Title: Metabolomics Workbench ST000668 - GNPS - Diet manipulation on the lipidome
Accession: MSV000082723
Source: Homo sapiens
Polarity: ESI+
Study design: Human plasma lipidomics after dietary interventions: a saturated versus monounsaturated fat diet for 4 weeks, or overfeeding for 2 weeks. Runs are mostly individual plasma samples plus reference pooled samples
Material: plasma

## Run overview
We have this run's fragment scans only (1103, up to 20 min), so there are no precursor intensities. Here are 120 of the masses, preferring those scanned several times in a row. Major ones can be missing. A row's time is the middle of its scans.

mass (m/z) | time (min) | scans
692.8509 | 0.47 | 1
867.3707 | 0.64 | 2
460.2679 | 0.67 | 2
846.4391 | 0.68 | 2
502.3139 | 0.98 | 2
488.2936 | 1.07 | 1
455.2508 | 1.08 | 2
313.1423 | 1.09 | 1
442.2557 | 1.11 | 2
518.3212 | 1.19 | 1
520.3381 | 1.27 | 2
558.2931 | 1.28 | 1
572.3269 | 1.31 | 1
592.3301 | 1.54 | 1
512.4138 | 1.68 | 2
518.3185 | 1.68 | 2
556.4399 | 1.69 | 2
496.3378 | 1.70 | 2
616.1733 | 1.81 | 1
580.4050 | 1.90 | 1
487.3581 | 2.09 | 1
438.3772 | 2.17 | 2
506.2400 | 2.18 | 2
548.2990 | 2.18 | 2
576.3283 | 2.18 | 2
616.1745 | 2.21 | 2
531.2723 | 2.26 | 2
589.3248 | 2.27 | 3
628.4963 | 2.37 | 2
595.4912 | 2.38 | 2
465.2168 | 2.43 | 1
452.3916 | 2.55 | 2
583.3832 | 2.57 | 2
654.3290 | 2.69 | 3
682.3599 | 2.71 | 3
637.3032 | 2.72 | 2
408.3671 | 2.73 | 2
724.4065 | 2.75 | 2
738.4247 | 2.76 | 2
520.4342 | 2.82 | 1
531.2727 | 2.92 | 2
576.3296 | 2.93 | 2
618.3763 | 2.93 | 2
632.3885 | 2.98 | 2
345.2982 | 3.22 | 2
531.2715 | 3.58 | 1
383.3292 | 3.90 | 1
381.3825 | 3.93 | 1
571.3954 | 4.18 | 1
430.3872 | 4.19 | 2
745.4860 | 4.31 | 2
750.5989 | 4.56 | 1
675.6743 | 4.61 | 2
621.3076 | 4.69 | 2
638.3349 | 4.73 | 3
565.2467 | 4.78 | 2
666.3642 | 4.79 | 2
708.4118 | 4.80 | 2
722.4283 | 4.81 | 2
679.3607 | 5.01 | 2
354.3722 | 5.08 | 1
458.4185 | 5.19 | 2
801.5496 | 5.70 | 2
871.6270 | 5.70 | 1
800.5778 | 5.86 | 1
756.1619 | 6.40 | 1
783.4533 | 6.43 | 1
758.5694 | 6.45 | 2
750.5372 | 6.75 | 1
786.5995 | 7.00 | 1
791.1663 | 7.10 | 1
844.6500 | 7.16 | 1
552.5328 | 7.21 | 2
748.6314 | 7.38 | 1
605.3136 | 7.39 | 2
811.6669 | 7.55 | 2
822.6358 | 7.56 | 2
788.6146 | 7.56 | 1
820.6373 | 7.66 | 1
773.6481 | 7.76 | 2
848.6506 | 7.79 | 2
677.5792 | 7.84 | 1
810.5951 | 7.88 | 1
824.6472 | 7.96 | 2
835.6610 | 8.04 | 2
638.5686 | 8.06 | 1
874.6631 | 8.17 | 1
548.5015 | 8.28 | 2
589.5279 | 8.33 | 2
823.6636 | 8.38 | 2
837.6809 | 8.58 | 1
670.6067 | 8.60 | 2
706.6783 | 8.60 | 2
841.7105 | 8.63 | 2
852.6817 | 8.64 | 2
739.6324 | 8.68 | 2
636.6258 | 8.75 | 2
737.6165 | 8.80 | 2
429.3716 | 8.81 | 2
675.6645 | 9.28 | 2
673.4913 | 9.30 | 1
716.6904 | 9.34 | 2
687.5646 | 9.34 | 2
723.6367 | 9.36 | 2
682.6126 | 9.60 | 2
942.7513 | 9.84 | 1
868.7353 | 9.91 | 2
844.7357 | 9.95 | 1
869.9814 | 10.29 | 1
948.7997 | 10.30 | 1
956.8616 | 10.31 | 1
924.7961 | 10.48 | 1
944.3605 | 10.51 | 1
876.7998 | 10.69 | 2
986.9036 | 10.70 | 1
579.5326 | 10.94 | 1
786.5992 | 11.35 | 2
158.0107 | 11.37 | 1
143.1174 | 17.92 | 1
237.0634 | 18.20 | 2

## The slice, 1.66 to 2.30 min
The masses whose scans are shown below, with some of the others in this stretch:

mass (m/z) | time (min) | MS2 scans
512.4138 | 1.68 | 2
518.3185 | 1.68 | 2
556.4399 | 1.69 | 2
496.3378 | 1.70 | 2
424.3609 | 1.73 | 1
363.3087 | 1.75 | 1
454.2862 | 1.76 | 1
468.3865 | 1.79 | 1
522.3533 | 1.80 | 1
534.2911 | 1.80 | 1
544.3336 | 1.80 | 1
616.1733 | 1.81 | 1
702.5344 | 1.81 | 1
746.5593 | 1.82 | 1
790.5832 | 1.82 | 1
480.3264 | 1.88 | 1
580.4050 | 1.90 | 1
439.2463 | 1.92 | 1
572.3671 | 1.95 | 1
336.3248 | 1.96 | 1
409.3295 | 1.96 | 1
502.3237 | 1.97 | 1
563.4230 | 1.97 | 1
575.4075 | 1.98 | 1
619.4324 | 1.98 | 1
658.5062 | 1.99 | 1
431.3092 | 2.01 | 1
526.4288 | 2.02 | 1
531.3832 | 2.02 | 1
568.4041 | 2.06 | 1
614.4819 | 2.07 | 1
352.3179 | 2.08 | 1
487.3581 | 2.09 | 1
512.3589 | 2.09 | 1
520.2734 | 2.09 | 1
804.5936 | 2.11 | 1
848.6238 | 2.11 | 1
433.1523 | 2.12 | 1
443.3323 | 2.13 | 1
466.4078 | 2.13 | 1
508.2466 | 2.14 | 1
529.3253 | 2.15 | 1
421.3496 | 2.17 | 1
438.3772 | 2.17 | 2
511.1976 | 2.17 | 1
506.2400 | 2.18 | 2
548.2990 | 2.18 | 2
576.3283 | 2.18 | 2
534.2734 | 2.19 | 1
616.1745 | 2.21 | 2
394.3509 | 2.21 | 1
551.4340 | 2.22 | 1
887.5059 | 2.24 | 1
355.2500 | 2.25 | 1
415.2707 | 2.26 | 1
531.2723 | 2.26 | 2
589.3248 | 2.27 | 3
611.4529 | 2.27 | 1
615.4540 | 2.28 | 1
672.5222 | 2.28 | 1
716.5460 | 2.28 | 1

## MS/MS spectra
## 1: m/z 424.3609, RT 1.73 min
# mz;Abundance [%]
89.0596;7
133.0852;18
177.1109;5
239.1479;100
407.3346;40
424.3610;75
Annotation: [M+NH4]+ of C22H46O6; probably Laureth-5, CCCCCCCCCCCCOCCOCCOCCOCCOCCO or a near isomer.
Annotated peaks:
  239.1479 = C10H23O6+
  407.3346 = C22H47O6+ (loss of NH3)
  424.3610 = C22H50NO6+ precursor

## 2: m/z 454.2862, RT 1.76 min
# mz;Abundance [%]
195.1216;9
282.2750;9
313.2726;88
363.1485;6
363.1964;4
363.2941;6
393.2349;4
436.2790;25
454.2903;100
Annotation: Candidate ion formulas, none certain: C21H41N3NaO6+, score 0.15.

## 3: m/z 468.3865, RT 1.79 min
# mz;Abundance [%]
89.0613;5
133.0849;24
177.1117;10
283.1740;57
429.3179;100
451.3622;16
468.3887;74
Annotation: Likely formula C24H50O7 ([M+NH4]+, ion C24H54NO7+). Class: Organooxygen compounds.
Ranked candidates for C24H50O7 [M+NH4]+:
  0.45 Hexaethylene glycol monododecyl ether, CCCCCCCCCCCCOCCOCCOCCOCCOCCOCCO
  0.04 CCCCCCCCCCC(C)OCCOCCOCCOCCOCCOCCO (in silico)
  0.03 CCCCCCCC(CCCC)OCCOCCOCCOCCOCCOCCO
  0.48 something else
Annotated peaks:
  283.1740 = C12H27O7+
  451.3622 = C24H51O7+ (loss of NH3)
  468.3887 = C24H54NO7+ precursor

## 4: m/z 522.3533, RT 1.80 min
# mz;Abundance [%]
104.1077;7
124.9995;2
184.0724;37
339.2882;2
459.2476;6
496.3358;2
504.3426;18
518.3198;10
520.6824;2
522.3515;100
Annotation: [M+H]+ of LPC 18:1, C26H52NO7P (rule-based lipid annotation). Double-bond position and branching are not determined.
Annotated peaks:
  104.1077 = C5H14NO+
  124.9995 = C2H6O4P+
  184.0724 = C5H15NO4P+
  339.2882 = C21H39O3+
  504.3426 = C26H51NO6P+ (loss of H2O)
  522.3515 = C26H53NO7P+ precursor

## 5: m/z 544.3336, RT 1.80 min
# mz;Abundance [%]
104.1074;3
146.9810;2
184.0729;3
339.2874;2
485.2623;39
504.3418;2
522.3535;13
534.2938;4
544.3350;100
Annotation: Elutes with scan 4, and the two masses fit one molecule, C26H52NO7P, as [M+H]+ there and [M+Na]+ here. So this ion is probably C26H52NNaO7P+.
Annotated peaks:
  104.1074 = C5H14NO+
  146.9810 = C2H5NaO4P+
  485.2623 = C23H43NaO7P+ (loss of C3H9N)
  544.3350 = C26H52NNaO7P+ precursor

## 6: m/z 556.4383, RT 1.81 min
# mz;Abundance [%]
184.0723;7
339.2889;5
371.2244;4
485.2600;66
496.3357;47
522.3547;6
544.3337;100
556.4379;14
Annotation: Best ion formula, uncertain: C28H62NO9+. This scan alone may not settle the call. Much of the strong signal is not assigned to this ion.

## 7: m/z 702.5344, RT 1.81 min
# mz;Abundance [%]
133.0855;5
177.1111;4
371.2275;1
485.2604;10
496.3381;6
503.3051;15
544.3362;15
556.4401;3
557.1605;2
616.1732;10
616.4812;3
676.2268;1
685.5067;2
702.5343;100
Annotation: Best ion formula, uncertain: C35H76NO12+. The call may need more than this one scan.

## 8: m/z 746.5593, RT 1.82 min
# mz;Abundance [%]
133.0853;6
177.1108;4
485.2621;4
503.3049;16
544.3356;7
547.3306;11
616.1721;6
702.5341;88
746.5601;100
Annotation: Best ion formula, uncertain: C37H80NO13+. The call may need more than this one scan.

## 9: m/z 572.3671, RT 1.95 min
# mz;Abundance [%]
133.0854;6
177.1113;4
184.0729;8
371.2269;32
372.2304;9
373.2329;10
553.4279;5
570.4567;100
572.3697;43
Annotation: Best ion formula, uncertain: C30H55NO7P+. This scan alone may not settle the call.

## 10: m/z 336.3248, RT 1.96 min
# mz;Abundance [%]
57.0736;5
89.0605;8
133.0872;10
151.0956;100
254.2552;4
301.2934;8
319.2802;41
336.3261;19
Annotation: Best ion formula, uncertain: C22H42NO+. This scan alone may not settle the call. Much of the strong signal is not assigned to this ion.

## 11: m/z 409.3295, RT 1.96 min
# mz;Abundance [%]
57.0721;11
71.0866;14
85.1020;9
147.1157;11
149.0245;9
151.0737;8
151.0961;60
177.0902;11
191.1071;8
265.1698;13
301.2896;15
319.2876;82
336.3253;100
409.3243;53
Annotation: Fragments with one fitting formula: 85.1020 C6H13+.

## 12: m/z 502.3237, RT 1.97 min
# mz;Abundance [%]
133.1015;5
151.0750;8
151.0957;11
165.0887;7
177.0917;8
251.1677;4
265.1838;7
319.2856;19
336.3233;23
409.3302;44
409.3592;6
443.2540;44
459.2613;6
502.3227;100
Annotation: Best ion formula, uncertain: C24H50NNaO6P+. Another ion of the same compound would help confirm this.
Annotated peaks:
  133.1015 = C10H13+
  151.0750 = C9H11O2+
  165.0887 = C8H14NaO2+
  177.0917 = C11H13O2+
  336.3233 = C20H43NNaO+
  443.2540 = C21H41NaO6P+ (loss of C3H9N)
  502.3227 = C24H50NNaO6P+ precursor

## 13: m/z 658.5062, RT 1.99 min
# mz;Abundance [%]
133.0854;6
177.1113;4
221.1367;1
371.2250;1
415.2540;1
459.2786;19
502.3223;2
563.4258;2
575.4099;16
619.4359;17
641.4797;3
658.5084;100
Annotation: Likely formula C33H68O11 ([M+NH4]+, ion C33H72NO11+).

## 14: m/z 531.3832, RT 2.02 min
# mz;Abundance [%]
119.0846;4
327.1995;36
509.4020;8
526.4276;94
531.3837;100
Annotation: The ion is C27H56NaO8+. Another ion of the same compound would help confirm this.

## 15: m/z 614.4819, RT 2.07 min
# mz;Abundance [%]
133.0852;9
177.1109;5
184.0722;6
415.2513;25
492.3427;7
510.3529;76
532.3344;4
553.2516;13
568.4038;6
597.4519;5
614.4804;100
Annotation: Likely formula C31H64O10 ([M+NH4]+, ion C31H68NO10+).

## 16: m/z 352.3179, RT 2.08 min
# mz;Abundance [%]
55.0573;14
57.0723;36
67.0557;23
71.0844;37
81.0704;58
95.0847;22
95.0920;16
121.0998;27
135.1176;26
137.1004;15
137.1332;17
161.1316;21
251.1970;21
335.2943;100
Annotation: Fragments with one fitting formula: 137.1332 C10H17+, 135.1176 C10H15+, 95.0847 C7H11+, 81.0704 C6H9+.

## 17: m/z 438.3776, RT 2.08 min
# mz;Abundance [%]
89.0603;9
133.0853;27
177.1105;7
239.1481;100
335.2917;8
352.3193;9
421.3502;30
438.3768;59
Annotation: Likely formula C23H48O6 ([M+NH4]+, ion C23H52NO6+). Class: Organooxygen compounds.
Ranked candidates for C23H48O6 [M+NH4]+:
  0.16 2-[2-[2-[2-(2-tridecoxyethoxy)ethoxy]ethoxy]ethoxy]ethanol, CCCCCCCCCCCCCOCCOCCOCCOCCOCCO
  0.06 CCCCCCCCCCCC(C)OCCOCCOCCOCCOCCO (in silico)
  0.78 something else
Annotated peaks:
  239.1481 = C10H23O6+
  352.3193 = C22H42NO2+
  421.3502 = C23H49O6+ (loss of NH3)
  438.3768 = C23H52NO6+ precursor

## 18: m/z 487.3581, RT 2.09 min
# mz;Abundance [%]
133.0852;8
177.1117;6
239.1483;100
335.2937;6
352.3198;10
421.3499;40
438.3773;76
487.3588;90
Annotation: Likely formula C25H52O7 ([M+Na]+, ion C25H52NaO7+). Another ion of the same compound would help confirm this.
Annotated peaks:
  239.1483 = C10H23O6+
  421.3499 = C23H49O6+ (loss of C2H3NaO)
  487.3588 = C25H52NaO7+ precursor

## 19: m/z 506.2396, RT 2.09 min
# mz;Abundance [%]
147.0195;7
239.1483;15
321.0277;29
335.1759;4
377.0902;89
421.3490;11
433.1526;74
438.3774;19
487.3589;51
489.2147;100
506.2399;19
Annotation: Likely formula C23H38O7P2 ([M+NH4]+, ion C23H42NO7P2+).
Ranked candidates for C23H38O7P2 [M+NH4]+:
  0.18 CC(C)(C)c1cc(C(C)(C)C)c(OP2OCC3(CO2)COP(=O)(O)OC3)c(C(C)(C)C)c1 (in silico)
  0.82 something else
Annotated peaks:
  147.0195 = C5H8O3P+
  321.0277 = C11H15O7P2+
  377.0902 = C15H23O7P2+
  433.1526 = C19H31O7P2+ (loss of C4H11N)
  489.2147 = C23H39O7P2+ (loss of NH3)
  506.2399 = C23H42NO7P2+ precursor

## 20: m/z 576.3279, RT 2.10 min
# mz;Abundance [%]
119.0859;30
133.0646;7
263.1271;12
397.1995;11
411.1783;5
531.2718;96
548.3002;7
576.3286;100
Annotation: Candidate ion formulas, none certain: C28H51NO9P+, score 0.38. Losses from the precursor: C2H7N to 531.2718. Fragments with one fitting formula: 119.0859 C9H11+.

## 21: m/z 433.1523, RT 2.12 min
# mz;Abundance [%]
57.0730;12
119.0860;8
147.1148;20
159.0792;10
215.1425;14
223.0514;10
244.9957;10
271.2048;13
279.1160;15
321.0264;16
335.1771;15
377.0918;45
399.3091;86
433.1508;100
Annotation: Losses from the precursor: C4H8 to 377.0918, H3PO4 to 335.1771. Fragments with one fitting formula: 119.0860 C9H11+.

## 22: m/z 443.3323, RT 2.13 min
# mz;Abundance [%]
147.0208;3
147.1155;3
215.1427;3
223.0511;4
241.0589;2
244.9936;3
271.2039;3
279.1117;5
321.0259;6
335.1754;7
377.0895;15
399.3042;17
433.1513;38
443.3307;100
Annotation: Elutes with scan 17, and together they fit one molecule, C23H48O6, as [M+NH4]+ there and [M+Na]+ here. The ion is then C23H48NaO6+.

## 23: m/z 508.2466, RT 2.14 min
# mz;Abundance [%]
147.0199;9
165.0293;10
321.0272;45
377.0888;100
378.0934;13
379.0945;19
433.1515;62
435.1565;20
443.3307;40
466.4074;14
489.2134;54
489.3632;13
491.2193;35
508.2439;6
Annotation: Losses from the precursor: NH3 to 491.2193.

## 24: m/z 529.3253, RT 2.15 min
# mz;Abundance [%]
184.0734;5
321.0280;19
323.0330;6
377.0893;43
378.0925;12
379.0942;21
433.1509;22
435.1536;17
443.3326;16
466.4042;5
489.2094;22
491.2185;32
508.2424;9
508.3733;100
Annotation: Best ion formula, uncertain: C26H51NaO7P+. Another ion of the same compound would help confirm this. Much of the strong signal is not assigned to this ion.

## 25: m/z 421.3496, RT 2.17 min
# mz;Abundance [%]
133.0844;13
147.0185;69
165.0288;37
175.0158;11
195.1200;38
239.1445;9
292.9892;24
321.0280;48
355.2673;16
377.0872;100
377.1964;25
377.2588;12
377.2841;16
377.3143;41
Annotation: Comes out with scan 17, and the two masses fit one molecule, C23H48O6, as [M+NH4]+ there and [M+H]+ here. The ion is then C23H49O6+.

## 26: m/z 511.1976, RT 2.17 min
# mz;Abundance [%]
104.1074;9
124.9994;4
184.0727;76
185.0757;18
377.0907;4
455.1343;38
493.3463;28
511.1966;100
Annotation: Comes out with scan 19, and the two masses fit one molecule, C23H38O7P2, as [M+NH4]+ there and [M+Na]+ here. Going by this scan only: Losses from the precursor: C4H8 to 455.1343. Fragments with one fitting formula: 104.1074 C5H14NO+.

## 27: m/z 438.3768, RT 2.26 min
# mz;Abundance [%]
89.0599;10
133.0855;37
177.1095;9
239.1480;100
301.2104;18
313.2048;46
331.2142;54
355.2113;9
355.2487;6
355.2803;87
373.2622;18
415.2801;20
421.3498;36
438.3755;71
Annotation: Best ion formula, uncertain: C23H52NO6+.

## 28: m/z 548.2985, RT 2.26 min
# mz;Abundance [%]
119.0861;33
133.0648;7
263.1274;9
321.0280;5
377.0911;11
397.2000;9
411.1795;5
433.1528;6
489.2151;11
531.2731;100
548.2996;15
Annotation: Likely formula C33H38O6 ([M+NH4]+, ion C33H42NO6+).
Annotated peaks:
  119.0861 = C9H11+
  133.0648 = C9H9O+
  263.1274 = C15H19O4+
  397.2000 = C24H29O5+
  411.1795 = C24H27O6+
  531.2731 = C33H39O6+ (loss of NH3)
  548.2996 = C33H42NO6+ precursor

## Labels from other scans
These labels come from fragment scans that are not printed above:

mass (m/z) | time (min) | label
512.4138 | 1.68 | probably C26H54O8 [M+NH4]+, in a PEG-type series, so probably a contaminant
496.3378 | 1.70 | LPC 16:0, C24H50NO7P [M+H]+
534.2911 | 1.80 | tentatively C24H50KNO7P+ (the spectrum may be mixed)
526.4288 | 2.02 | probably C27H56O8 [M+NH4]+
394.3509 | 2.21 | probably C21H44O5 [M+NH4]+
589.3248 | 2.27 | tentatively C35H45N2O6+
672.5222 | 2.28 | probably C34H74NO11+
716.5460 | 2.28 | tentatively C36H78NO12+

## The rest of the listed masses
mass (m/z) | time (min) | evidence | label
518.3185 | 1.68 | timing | probably [M+Na]+ of the molecule that gives 496.3378 (LPC 16:0)
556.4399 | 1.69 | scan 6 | tentatively C28H62NO9+ (the spectrum may be mixed), in a PEG-type series, so probably a contaminant
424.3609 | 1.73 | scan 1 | likely Laureth-5 or an isomer, C22H46O6 [M+NH4]+, usually a lab contaminant
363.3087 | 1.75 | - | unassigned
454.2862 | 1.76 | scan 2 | unassigned
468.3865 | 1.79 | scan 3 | probably C24H50O7 [M+NH4]+, in a PEG-type series, so probably a contaminant
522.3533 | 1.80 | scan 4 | LPC 18:1, C26H52NO7P [M+H]+
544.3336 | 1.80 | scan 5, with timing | probably [M+Na]+ of the molecule that gives 522.3533 (LPC 18:1)
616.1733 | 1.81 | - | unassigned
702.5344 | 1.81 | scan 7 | tentatively C35H76NO12+
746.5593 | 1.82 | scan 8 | tentatively C37H80NO13+
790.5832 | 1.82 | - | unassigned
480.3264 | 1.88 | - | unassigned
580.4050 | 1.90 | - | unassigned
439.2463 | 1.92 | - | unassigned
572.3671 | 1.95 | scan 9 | tentatively C30H55NO7P+
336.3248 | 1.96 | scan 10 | tentatively C22H42NO+ (the spectrum may be mixed)
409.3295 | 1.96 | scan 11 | unassigned
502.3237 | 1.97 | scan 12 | tentatively C24H50NNaO6P+
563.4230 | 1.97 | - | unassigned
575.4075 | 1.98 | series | probably an ethoxylated polymer, one of a series 44.026 Da apart in neutral mass
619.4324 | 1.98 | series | probably an ethoxylated polymer, one of a series 44.026 Da apart in neutral mass
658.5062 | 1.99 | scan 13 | probably C33H68O11 [M+NH4]+
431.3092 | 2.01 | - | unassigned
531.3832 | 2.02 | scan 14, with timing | probably [M+Na]+ of the molecule that gives 526.4288 (C27H56O8)
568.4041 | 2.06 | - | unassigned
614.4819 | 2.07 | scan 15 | probably C31H64O10 [M+NH4]+
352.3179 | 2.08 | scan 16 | unassigned
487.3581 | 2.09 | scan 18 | probably C25H52O7 [M+Na]+, in a PEG-type series, so probably a contaminant
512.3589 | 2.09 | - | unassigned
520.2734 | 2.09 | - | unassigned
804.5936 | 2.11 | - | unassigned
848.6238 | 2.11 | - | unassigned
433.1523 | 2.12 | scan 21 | unassigned
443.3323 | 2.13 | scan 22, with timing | probably [M+Na]+ of the molecule that gives 438.3772 (C23H48O6)
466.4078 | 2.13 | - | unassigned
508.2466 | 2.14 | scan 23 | unassigned
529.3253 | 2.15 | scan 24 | tentatively C26H51NaO7P+ (the spectrum may be mixed)
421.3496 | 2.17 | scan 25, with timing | probably [M+H]+ of the molecule that gives 438.3772 (C23H48O6)
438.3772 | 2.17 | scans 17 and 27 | probably C23H48O6 [M+NH4]+
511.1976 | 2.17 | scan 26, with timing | probably [M+Na]+ of the molecule that gives 506.2400 (C23H38O7P2)
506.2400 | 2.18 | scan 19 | probably C23H38O7P2 [M+NH4]+
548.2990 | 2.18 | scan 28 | probably C33H38O6 [M+NH4]+
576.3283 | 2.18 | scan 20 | unassigned
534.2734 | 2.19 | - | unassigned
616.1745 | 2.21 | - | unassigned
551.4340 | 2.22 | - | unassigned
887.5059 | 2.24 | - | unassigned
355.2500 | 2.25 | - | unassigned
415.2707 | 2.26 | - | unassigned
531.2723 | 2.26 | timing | probably [M+H]+ of the molecule that gives 548.2990 (C33H38O6)
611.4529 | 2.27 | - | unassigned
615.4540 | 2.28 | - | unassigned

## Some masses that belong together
- At 1.70 min, 2 masses probably come from one molecule, LPC 16:0 (C24H50NO7P): 496.3378 [M+H]+ and 518.3185 [M+Na]+.
- At 1.80 min, 2 masses probably come from one molecule, LPC 18:1 (C26H52NO7P): 522.3533 [M+H]+ and 544.3336 [M+Na]+.
- At 2.02 min, 2 masses probably come from one molecule, C27H56O8: 526.4288 [M+NH4]+ and 531.3832 [M+Na]+.
- At 2.17 min, 3 masses probably come from one molecule, C23H48O6: 438.3772 [M+NH4]+, 421.3496 [M+H]+ and 443.3323 [M+Na]+.
- At 2.18 min, 2 masses probably come from one molecule, C23H38O7P2: 506.2400 [M+NH4]+ and 511.1976 [M+Na]+.
- At 2.18 min, 2 masses probably come from one molecule, C33H38O6: 548.2990 [M+NH4]+ and 531.2723 [M+H]+.